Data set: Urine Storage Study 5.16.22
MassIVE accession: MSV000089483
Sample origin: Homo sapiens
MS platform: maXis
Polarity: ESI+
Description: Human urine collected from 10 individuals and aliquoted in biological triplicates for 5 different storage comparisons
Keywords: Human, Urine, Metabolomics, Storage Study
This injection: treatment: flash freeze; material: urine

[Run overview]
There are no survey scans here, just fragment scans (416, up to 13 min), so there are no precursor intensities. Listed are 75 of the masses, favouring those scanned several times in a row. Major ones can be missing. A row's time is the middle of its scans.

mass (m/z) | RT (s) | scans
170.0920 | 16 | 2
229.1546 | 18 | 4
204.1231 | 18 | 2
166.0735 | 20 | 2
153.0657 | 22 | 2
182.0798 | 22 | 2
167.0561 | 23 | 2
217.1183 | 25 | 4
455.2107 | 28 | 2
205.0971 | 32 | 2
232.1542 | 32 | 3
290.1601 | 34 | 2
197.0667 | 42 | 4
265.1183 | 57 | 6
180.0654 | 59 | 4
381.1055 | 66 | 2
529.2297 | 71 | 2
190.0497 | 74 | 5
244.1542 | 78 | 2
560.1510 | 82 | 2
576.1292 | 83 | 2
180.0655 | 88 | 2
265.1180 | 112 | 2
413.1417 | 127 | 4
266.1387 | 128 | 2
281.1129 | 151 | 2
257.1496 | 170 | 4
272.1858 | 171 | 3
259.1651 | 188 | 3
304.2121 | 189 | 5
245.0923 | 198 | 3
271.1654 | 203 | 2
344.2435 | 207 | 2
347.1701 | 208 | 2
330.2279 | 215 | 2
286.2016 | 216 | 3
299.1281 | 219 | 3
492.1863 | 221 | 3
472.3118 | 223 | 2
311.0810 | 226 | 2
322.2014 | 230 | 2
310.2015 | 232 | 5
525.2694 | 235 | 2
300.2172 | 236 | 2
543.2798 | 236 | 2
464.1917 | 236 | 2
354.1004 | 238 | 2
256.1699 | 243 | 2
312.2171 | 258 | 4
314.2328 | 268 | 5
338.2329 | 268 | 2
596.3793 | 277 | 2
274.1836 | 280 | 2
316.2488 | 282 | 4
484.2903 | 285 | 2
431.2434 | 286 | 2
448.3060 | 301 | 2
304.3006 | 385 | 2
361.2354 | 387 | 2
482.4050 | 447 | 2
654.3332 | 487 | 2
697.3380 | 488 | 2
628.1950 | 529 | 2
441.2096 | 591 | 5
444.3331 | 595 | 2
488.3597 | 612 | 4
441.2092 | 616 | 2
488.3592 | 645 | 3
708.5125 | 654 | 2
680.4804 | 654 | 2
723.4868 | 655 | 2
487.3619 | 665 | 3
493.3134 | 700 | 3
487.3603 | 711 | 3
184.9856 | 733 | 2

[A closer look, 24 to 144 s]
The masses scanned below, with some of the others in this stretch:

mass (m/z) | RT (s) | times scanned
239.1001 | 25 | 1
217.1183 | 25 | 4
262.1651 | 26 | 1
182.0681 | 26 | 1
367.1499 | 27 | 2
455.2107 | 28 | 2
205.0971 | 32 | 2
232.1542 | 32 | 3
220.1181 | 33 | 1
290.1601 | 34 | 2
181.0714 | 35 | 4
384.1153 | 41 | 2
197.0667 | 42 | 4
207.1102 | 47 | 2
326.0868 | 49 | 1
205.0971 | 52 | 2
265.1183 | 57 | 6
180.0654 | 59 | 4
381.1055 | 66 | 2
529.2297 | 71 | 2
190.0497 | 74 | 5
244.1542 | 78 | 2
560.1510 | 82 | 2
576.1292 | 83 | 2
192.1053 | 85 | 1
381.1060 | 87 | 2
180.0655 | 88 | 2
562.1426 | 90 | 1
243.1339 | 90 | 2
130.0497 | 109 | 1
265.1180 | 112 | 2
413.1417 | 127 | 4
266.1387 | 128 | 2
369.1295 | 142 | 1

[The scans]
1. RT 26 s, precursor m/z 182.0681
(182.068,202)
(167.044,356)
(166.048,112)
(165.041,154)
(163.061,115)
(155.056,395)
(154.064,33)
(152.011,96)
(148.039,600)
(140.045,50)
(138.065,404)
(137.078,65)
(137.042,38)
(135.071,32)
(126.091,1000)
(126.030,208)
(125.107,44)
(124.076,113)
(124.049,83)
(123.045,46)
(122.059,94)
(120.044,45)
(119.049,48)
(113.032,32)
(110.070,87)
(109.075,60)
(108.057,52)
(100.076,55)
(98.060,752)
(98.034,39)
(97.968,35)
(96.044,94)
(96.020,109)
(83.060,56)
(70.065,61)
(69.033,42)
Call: Tentative composition C6H8N5O2+. This spectrum alone may not be enough to confirm it.

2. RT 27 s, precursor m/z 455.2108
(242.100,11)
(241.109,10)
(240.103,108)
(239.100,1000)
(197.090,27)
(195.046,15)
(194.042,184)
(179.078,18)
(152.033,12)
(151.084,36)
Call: Tentative composition C18H32N4NaO8+.
Annotated peaks: 194.042 = C7H9NNaO4+ | 239.100 = C9H16N2NaO4+

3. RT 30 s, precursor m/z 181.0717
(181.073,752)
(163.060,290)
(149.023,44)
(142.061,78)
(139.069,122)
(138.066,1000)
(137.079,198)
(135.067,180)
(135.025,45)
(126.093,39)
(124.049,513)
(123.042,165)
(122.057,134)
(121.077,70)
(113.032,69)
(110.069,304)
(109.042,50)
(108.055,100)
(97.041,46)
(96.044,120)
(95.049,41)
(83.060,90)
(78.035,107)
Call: Likely formula C7H8N4O2 ([M+H]+, ion C7H9N4O2+). This scan alone may not settle the call.
Annotated peaks: 83.060 = C4H7N2+ loss of C3H2N2O2 | 96.044 = C5H6NO+ loss of C2H3N3O | 108.055 = C5H6N3+ loss of C2H3NO2 | 123.042 = C5H5N3O+• | 124.049 = C5H6N3O+ loss of C2H3NO | 135.067 = C6H7N4+ loss of CH2O2 | 138.066 = C6H8N3O+ loss of HNCO | 142.061 = C5H8N3O2+ loss of C2HN | 181.073 = C7H9N4O2+ precursor
Candidates for C7H8N4O2 [M+H]+, with the chance of each: Theobromine, Cn1cnc2c1c(=O)[nH]c(=O)n2C, p=0.09 | 1,7-dimethyl-9H-purine-6,8-dione, Cn1cnc2[nH]c(=O)n(C)c2c1=O, p=0.03 | 3,7-dimethyl-9H-purine-6,8-dione, Cn1cnc(=O)c2c1[nH]c(=O)n2C, p=0.03 | other, p=0.85

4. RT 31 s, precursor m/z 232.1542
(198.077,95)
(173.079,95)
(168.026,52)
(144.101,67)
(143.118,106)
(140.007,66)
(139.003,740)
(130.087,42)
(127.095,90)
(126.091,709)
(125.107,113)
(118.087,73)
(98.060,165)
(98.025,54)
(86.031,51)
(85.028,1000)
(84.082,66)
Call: The ion is C11H22NO4+. This scan alone may not settle the call.
Annotated peaks: 85.028 = C4H5O2+ | 98.060 = C5H8NO+ | 126.091 = C7H12NO+ | 130.087 = C6H12NO2+

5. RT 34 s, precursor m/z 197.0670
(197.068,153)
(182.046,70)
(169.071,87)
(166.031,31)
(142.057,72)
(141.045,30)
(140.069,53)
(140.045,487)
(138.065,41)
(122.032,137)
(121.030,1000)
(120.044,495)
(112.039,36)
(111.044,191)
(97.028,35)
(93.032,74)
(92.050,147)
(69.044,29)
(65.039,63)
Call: The ion is C7H9N4O3+.

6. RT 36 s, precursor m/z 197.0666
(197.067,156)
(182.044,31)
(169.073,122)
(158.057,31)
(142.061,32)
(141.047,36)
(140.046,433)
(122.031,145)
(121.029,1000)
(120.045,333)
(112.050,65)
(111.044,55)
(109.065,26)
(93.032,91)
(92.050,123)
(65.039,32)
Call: The ion is C7H9N4O3+. This scan alone may not settle the call.

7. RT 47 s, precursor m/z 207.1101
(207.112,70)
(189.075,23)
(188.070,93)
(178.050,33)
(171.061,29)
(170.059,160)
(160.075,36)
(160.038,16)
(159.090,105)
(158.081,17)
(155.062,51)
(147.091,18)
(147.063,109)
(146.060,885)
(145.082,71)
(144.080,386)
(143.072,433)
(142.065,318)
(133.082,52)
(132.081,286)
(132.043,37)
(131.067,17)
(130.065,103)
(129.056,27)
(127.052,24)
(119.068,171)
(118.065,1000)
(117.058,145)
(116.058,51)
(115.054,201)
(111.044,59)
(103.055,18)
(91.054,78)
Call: The ion is C9H16N2NaO2+. Another ion of the same compound would help confirm this.

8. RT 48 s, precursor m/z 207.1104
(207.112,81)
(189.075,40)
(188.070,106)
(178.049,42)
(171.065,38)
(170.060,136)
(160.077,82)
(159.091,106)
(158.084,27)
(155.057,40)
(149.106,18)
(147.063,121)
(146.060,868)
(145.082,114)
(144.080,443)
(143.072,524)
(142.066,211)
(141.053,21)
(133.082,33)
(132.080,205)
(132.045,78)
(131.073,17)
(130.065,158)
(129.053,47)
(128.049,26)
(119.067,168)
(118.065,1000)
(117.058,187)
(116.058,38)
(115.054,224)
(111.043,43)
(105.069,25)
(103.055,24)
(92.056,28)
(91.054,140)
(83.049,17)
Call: The ion is C9H16N2NaO2+. Another ion of the same compound would help confirm this. Much of the strong signal is not assigned to this ion.

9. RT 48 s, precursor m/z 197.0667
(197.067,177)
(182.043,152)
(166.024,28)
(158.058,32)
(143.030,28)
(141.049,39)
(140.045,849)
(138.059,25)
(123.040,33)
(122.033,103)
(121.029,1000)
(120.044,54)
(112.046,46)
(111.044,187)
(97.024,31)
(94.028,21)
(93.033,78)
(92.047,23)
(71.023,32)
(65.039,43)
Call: Tentatively 1,7-dimethyluric acid, Cn1c(=O)[nH]c2[nH]c(=O)n(C)c2c1=O (C7H8N4O3, [M+H]+).
Annotated peaks: 65.039 = C5H5+ | 140.045 = C5H6N3O2+ loss of C2H3NO | 182.043 = C6H6N4O3+• | 197.067 = C7H9N4O3+ precursor
Candidates for C7H8N4O3 [M+H]+, with the chance of each: 1,7-dimethyluric acid, Cn1c(=O)[nH]c2[nH]c(=O)n(C)c2c1=O, p=0.62 | 1,3-dimethyluric acid, Cn1c(=O)c2[nH]c(=O)[nH]c2n(C)c1=O, p=0.04 | other, p=0.34

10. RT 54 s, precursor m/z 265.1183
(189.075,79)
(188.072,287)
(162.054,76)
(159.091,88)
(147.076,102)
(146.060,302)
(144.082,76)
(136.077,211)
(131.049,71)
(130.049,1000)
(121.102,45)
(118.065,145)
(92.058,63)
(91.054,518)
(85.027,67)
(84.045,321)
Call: Tentatively Phenylacetylglutamine, NC(=O)CCC(NC(=O)Cc1ccccc1)C(=O)O (C13H16N2O4, [M+H]+).
Annotated peaks: 84.045 = C4H6NO+ | 91.054 = C7H7+ | 118.065 = C8H8N+ | 121.102 = C9H13+ | 130.049 = C5H8NO3+ | 131.049 = C9H7O+ | 144.082 = C10H10N+ | 146.060 = C9H8NO+ | 147.076 = C5H11N2O3+ | 159.091 = C10H11N2+ | 162.054 = C9H8NO2+
Candidates for C13H16N2O4 [M+H]+, with the chance of each: Phenylacetylglutamine, NC(=O)CCC(NC(=O)Cc1ccccc1)C(=O)O, p=0.70 | other, p=0.30

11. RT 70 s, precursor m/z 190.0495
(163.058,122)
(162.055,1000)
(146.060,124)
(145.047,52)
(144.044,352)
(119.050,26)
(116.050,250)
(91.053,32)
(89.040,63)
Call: Likely Kynurenic acid, O=C(O)c1cc(=O)c2ccccc2[nH]1 (C10H7NO3, [M+H]+).
Annotated peaks: 116.050 = C8H6N+ loss of C2H2O3 | 144.044 = C9H6NO+ loss of CH2O2 | 146.060 = C9H8NO+ loss of CO2 | 162.055 = C9H8NO2+ loss of CO
Candidates for C10H7NO3 [M+H]+, with the chance of each: Kynurenic acid, O=C(O)c1cc(=O)c2ccccc2[nH]1, p=0.79 | 8-hydroxy-2-quinolinecarboxylic acid, O=C(O)c1ccc2cccc(O)c2n1, p=0.05 | other, p=0.16

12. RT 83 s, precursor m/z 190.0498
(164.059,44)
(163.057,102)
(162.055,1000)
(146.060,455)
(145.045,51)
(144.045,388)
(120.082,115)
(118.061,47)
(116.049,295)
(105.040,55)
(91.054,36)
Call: Likely Kynurenic acid, O=C(O)c1cc(=O)c2ccccc2[nH]1 (C10H7NO3, [M+H]+).
Annotated peaks: 116.049 = C8H6N+ loss of C2H2O3 | 144.045 = C9H6NO+ loss of CH2O2 | 146.060 = C9H8NO+ loss of CO2 | 162.055 = C9H8NO2+ loss of CO
Candidates for C10H7NO3 [M+H]+, with the chance of each: Kynurenic acid, O=C(O)c1cc(=O)c2ccccc2[nH]1, p=0.76 | 8-hydroxy-2-quinolinecarboxylic acid, O=C(O)c1ccc2cccc(O)c2n1, p=0.05 | other, p=0.19

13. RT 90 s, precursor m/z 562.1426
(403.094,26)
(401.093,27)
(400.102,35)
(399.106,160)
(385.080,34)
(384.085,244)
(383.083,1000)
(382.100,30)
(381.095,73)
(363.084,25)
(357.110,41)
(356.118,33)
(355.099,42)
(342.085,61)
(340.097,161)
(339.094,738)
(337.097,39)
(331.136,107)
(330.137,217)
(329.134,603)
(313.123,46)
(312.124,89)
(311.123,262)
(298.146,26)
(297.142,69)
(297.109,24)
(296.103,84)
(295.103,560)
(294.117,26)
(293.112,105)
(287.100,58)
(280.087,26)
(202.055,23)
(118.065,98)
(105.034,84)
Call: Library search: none. Formula candidates: C26H25N3NaO10+ 0.09. Fragments with one fitting formula: 118.065 C8H8N+.

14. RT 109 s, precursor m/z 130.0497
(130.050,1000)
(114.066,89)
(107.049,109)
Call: Tentative composition C5H8NO3+. May be an in-source fragment.

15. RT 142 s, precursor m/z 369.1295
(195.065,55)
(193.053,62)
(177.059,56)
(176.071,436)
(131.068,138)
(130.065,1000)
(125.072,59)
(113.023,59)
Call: Likely formula C16H17NO8 ([M+NH4]+, ion C16H21N2O8+).
Annotated peaks: 113.023 = C5H5O3+ | 130.065 = C9H8N+ | 176.071 = C10H10NO2+ | 195.065 = C10H11O4+
Candidates for C16H17NO8 [M+NH4]+, with the chance of each: Indolylacetylglucuronide, O=C(Cc1c[nH]c2ccccc12)OC1OC(C(=O)O)C(O)C(O)C1O, p=0.13 | O=C(O)Cc1cn(C2OC(C(=O)O)C(O)C(O)C2O)c2ccccc12 (in silico), p=0.04 | other, p=0.83

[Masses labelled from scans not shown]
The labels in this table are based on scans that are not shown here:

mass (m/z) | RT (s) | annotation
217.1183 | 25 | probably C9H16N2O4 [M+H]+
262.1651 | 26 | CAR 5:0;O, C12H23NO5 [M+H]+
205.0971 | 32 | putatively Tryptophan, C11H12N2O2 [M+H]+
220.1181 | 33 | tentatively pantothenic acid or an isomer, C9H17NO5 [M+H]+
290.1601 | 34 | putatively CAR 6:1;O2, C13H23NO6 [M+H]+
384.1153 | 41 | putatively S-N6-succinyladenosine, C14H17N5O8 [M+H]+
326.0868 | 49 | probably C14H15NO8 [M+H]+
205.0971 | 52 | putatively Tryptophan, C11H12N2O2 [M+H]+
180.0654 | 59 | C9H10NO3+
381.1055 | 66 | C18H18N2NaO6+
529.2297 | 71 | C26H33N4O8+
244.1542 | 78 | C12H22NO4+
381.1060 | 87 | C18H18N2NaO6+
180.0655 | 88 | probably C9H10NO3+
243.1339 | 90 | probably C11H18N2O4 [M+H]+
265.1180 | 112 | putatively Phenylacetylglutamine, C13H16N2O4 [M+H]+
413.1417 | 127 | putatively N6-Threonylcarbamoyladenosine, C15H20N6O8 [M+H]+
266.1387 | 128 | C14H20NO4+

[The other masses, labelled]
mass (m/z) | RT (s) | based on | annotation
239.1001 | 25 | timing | probably [M+Na]+ of the molecule that gives 217.1183 (C9H16N2O4)
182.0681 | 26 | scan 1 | tentatively C6H8N5O2+
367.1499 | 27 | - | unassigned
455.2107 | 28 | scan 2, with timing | probably [2M+Na]+ of the molecule that gives 217.1183 (C9H16N2O4)
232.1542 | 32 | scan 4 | probably C11H22NO4+
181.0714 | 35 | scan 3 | probably C7H8N4O2 [M+H]+
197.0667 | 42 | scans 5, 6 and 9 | tentatively 1,7-dimethyluric acid, C7H8N4O3 [M+H]+
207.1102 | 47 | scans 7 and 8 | probably C9H16N2NaO2+
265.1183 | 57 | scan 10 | tentatively Phenylacetylglutamine, C13H16N2O4 [M+H]+
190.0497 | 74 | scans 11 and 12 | likely Kynurenic acid, C10H7NO3 [M+H]+
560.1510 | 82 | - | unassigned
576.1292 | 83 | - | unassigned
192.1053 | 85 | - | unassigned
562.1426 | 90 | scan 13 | unassigned
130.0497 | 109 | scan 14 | tentatively C5H8NO3+
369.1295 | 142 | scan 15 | probably C16H17NO8 [M+NH4]+

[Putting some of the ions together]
- At 25 s, 3 masses probably come from one molecule, C9H16N2O4: 217.1183 [M+H]+, 239.1001 [M+Na]+ and 455.2107 [2M+Na]+.